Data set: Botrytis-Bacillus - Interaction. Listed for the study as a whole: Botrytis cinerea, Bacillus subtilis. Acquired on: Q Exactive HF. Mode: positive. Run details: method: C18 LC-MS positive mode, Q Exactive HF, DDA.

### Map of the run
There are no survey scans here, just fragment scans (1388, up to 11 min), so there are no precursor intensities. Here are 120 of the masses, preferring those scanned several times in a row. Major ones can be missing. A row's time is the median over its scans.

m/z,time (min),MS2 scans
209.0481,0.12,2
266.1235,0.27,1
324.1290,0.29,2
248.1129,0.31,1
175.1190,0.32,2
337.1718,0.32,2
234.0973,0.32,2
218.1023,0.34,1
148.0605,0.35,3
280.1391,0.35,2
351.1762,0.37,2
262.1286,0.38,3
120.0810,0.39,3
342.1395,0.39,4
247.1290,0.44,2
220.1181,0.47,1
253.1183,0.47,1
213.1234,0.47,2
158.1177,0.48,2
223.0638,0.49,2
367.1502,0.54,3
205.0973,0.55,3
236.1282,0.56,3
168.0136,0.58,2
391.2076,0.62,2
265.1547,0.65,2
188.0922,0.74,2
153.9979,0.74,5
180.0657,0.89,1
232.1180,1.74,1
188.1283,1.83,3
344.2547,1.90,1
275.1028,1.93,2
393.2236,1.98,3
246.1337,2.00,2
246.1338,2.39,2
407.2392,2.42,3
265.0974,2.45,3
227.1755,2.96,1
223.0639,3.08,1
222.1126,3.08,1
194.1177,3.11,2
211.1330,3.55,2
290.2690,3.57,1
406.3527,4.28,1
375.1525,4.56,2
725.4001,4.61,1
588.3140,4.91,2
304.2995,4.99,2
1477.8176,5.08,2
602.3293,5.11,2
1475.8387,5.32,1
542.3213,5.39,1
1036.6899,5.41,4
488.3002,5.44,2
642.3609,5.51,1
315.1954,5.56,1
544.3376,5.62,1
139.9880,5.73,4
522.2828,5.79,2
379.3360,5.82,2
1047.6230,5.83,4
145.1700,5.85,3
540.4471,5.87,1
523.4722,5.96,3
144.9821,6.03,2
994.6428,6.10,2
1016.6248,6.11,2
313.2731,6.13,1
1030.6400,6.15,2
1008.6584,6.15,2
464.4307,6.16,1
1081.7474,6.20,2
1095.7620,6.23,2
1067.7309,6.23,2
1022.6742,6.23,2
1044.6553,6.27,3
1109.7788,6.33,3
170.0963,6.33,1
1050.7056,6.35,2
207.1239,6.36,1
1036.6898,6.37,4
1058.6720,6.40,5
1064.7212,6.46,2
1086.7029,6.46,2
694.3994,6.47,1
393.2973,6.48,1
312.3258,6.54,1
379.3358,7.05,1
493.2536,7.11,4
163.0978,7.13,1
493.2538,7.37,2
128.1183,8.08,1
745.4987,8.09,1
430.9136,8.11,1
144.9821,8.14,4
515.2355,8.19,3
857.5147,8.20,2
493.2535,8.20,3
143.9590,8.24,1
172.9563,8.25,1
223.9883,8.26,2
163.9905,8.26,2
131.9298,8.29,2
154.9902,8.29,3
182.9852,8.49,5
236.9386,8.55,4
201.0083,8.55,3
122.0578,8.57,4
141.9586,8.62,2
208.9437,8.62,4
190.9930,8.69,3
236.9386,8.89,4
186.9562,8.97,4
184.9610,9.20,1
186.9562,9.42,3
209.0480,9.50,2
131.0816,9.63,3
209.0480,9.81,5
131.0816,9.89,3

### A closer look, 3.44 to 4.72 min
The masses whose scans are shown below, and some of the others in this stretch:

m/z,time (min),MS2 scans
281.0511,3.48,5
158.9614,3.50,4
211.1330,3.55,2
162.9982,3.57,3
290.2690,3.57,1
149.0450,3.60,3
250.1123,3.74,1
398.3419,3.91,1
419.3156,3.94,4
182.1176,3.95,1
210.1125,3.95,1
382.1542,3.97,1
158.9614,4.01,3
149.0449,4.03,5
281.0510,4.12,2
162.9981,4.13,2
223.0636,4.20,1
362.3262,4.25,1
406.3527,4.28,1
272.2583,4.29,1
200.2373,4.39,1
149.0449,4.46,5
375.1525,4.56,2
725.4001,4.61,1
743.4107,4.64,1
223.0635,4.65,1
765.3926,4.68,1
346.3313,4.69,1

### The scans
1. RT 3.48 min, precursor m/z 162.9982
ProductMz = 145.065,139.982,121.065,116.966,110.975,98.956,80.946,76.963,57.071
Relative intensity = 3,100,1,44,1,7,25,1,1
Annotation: Likely inorganic or metal-containing ion. (p = 0.80)

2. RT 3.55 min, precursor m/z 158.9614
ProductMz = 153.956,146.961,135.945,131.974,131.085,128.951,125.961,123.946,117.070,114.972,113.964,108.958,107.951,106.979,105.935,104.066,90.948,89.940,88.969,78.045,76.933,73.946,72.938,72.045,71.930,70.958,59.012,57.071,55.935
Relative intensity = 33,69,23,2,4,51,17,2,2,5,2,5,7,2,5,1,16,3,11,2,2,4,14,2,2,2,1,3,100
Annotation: Likely salt cluster ion. (p = 0.80)

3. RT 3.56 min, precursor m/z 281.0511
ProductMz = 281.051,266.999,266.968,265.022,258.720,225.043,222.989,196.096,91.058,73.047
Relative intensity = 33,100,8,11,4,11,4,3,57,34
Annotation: Likely siloxane background ion. (p = 0.95)

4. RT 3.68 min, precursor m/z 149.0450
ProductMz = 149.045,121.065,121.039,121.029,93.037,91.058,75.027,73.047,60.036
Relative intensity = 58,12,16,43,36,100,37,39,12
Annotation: Best ion formula, uncertain: C5H9O5+. A better scan would help confirm this. Much of the strong signal is not assigned to this ion.

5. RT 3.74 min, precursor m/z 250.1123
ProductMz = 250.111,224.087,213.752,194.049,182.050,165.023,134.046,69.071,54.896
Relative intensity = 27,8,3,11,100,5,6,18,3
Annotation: Tentatively N-(3-methylbut-2-enyl)-2-methylsulfanyl-7H-purin-6-amine, CSc1nc(NCC=C(C)C)c2[nH]cnc2n1 (C11H15N5S, [M+H]+). (p = 0.61).
Possible structures for C11H15N5S [M+H]+ (probability): N-(3-methylbut-2-enyl)-2-methylsulfanyl-7H-purin-6-amine, CSc1nc(NCC=C(C)C)c2[nH]cnc2n1: 0.61; not listed: 0.39
Fragment ions: 69.071 C5H9+; 134.046 C5H4N5+; 165.023 C6H5N4S+ loss of C5H11N; 182.050 C6H8N5S+ loss of C5H8; 194.049 C7H8N5S+ loss of C4H8; 250.111 C11H16N5S+ precursor

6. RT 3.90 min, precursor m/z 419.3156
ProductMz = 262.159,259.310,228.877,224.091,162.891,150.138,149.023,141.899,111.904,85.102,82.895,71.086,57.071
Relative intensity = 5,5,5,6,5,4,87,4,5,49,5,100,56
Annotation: C26H43O4+; most likely C26H42O4 as [M+H]+. No structure assigned. (p = 0.96). Likely class: Benzene and substituted derivatives.
Fragment ions: 57.071 C4H9+; 71.086 C5H11+; 85.102 C6H13+; 149.023 C8H5O3+

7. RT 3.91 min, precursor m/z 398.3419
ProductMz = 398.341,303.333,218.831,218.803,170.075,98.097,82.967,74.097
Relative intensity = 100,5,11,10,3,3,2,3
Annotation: Low-mass fragments fit 98.097 C6H12N+, 74.097 C4H12N+. Formula: undetermined. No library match.

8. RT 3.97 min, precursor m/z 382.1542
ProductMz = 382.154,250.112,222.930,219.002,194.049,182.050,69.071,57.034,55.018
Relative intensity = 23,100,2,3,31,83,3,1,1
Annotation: Likely CSc1nc(NCC=C(C)C)c2ncn(C3OC(CO)C(O)C3O)c2n1 (C16H23N5O4S, [M+H]+). (p = 0.78). Likely class: Purine nucleosides.
Possible structures for C16H23N5O4S [M+H]+ (probability): CSc1nc(NCC=C(C)C)c2ncn(C3OC(CO)C(O)C3O)c2n1: 0.78; not listed: 0.22

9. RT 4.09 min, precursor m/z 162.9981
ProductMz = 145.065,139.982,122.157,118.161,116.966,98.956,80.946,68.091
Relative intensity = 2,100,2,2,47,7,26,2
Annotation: Likely inorganic or metal-containing ion. (p = 0.80)

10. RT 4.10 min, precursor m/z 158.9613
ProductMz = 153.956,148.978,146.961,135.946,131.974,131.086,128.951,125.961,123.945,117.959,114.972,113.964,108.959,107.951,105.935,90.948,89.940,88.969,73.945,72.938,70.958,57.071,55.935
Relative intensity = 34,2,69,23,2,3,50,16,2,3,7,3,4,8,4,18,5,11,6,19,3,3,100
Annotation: Likely salt cluster ion. (p = 0.80)

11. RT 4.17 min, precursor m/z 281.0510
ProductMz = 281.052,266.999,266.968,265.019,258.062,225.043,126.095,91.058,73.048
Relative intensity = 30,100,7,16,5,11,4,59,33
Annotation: Likely siloxane background ion. (p = 0.95)

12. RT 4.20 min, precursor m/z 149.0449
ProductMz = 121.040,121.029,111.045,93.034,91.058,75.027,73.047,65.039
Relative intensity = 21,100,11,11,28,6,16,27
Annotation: Low-mass fragments fit 111.045 C6H7O2+. Formula: undetermined. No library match.

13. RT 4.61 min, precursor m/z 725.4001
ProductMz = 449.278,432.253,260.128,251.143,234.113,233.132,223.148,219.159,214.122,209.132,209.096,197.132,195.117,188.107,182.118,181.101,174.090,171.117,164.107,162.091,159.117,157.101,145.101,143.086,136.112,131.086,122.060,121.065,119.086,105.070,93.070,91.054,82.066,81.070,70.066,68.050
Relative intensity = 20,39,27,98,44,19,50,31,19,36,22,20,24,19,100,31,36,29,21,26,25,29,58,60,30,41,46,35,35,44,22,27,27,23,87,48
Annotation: Best ion formula, uncertain: C40H57N2O10+. (p = 0.59).
Fragment ions: 68.050 C4H6N+; 70.066 C4H8N+; 81.070 C6H9+; 82.066 C5H8N+; 91.054 C7H7+; 93.070 C7H9+; 105.070 C8H9+; 119.086 C9H11+; 121.065 C8H9O+; 122.060 C7H8NO+; 131.086 C10H11+; 136.112 C9H14N+; 143.086 C11H11+; 145.101 C11H13+; 157.101 C12H13+; 159.117 C12H15+; 162.091 C10H12NO+; 164.107 C10H14NO+; 171.117 C13H15+; 181.101 C14H13+; 182.118 C10H16NO2+; 188.107 C12H14NO+; 195.117 C15H15+; 197.132 C15H17+; 209.096 C15H13O+; 209.132 C16H17+; 214.122 C14H16NO+; 219.159 C11H23O4+; 223.148 C17H19+; 234.113 C13H16NO3+; 251.143 C18H19O+; 260.128 C15H18NO3+; 432.253 C28H34NO3+; 449.278 C25H39NO6+•

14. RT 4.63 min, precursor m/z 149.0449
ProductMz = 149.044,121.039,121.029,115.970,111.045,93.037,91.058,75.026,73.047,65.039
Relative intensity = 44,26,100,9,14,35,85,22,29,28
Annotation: Low-mass fragments fit 121.039 C6H5N2O+. Formula: undetermined. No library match.

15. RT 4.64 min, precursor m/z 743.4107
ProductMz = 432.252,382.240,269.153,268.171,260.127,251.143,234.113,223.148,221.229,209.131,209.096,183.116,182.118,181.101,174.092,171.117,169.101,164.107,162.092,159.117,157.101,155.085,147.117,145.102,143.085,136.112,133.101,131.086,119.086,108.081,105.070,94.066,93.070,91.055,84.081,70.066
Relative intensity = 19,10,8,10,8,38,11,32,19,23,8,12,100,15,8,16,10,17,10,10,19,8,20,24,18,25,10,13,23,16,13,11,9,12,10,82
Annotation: Best ion formula, uncertain: C40H59N2O11+. (p = 0.59).
Fragment ions: 70.066 C4H8N+; 84.081 C5H10N+; 91.055 C7H7+; 93.070 C7H9+; 94.066 C6H8N+; 105.070 C8H9+; 108.081 C7H10N+; 119.086 C9H11+; 131.086 C10H11+; 133.101 C10H13+; 136.112 C9H14N+; 143.085 C11H11+; 145.102 C11H13+; 147.117 C11H15+; 157.101 C12H13+; 159.117 C12H15+; 162.092 C10H12NO+; 164.107 C10H14NO+; 169.101 C13H13+; 171.117 C13H15+; 174.092 C11H12NO+; 181.101 C14H13+; 182.118 C10H16NO2+; 183.116 C14H15+; 209.096 C15H13O+; 223.148 C17H19+; 234.113 C13H16NO3+; 251.143 C18H19O+; 382.240 C27H30N2+•; 432.252 C25H36O6+•

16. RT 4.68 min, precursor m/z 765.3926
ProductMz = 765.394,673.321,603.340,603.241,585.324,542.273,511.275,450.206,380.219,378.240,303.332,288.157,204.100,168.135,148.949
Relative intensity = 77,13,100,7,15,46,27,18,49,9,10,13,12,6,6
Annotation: [M+Na]+ of C40H58N2O11; a weak lead is CC(C=CC=CC=CCNC(=O)C(CC(C)C)OC1OC(CO)C(O)C(O)C1O)=CC=CC=C(C)C(O)CC(=O)NC(C)=CC=CC=CC(C)C(=O)O or something close to it. (p = 0.51). Likely class: Fatty Acyls.
Fragment ions: 168.135 C8H19NNaO+; 204.100 C10H15NNaO2+; 288.157 C15H23NNaO3+; 378.240 C23H33NNaO2+; 380.219 C22H31NNaO3+; 511.275 C24H42NNaO9+•; 542.273 C28H41NNaO8+; 765.394 C40H58N2NaO11+ precursor

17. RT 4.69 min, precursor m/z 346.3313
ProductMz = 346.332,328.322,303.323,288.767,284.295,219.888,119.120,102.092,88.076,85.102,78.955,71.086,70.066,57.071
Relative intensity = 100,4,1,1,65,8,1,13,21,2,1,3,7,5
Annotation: [M+H]+ of C20H43NO3; a weak lead is 2-[2-(2-hydroxyethoxy)ethyl-tetradecylamino]ethanol, CCCCCCCCCCCCCCN(CCO)CCOCCO or something close to it. (p = 0.53).
Fragment ions: 57.071 C4H9+; 70.066 C4H8N+; 71.086 C5H11+; 88.076 C4H10NO+; 102.092 C5H12NO+; 284.295 C18H38NO+ loss of C2H6O2; 328.322 C20H42NO2+ loss of H2O; 346.332 C20H44NO3+ precursor

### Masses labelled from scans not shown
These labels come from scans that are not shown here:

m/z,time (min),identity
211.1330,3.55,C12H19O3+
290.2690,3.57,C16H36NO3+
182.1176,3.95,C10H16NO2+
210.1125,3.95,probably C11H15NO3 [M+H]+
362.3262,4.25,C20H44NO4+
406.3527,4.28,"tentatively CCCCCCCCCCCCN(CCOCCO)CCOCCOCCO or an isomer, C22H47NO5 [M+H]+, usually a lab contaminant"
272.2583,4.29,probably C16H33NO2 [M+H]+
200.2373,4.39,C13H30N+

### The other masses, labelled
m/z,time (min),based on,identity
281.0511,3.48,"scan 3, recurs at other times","probably a siloxane background ion (perhaps background, or a peak's tail)"
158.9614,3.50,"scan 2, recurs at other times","probably a salt cluster ion (perhaps background, or a peak's tail)"
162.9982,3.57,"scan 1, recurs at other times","probably an inorganic or metal-containing ion (perhaps background, or a peak's tail)"
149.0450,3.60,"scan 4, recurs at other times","tentatively C5H9O5+ (the spectrum may be mixed) (perhaps background, or a peak's tail)"
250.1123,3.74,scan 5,"tentatively N-(3-methylbut-2-enyl)-2-methylsulfanyl-7H-purin-6-amine, C11H15N5S [M+H]+"
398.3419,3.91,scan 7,unknown
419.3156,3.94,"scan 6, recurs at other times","probably C26H42O4 [M+H]+ (perhaps background, or a peak's tail)"
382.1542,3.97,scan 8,"likely CSc1nc(NCC=C(C)C)c2ncn(C3OC(CO)C(O)C3O)c2n1, C16H23N5O4S [M+H]+"
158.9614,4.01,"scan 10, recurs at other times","probably a salt cluster ion (perhaps background, or a peak's tail)"
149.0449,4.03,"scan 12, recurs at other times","unknown (perhaps background, or a peak's tail)"
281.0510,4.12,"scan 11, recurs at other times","probably a siloxane background ion (perhaps background, or a peak's tail)"
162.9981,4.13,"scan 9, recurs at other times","probably an inorganic or metal-containing ion (perhaps background, or a peak's tail)"
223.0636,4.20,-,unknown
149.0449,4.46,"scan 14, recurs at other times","unknown (perhaps background, or a peak's tail)"
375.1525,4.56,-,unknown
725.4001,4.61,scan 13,tentatively C40H57N2O10+
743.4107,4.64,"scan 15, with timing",probably [M+H]+ of the molecule that gives 765.3926 (C40H58N2O11)
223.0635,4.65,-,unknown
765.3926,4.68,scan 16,"tentatively CC(C=CC=CC=CCNC(=O)C(CC(C)C)OC1OC(CO)C(O)C(O)C1O)=CC=CC=C(C)C(O)CC(=O)NC(C)=CC=CC=CC(C)C(=O)O or an isomer, C40H58N2O11 [M+Na]+"
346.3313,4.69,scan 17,"tentatively 2-[2-(2-hydroxyethoxy)ethyl-tetradecylamino]ethanol or an isomer, C20H43NO3 [M+H]+, usually a lab contaminant"

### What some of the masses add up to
- At 4.68 min, 2 masses probably come from one molecule, tentatively CC(C=CC=CC=CCNC(=O)C(CC(C)C)OC1OC(CO)C(O)C(O)C1O)=CC=CC=C(C)C(O)CC(=O)NC(C)=CC=CC=CC(C)C(=O)O or an isomer (C40H58N2O11): 765.3926 [M+Na]+ and 743.4107 [M+H]+.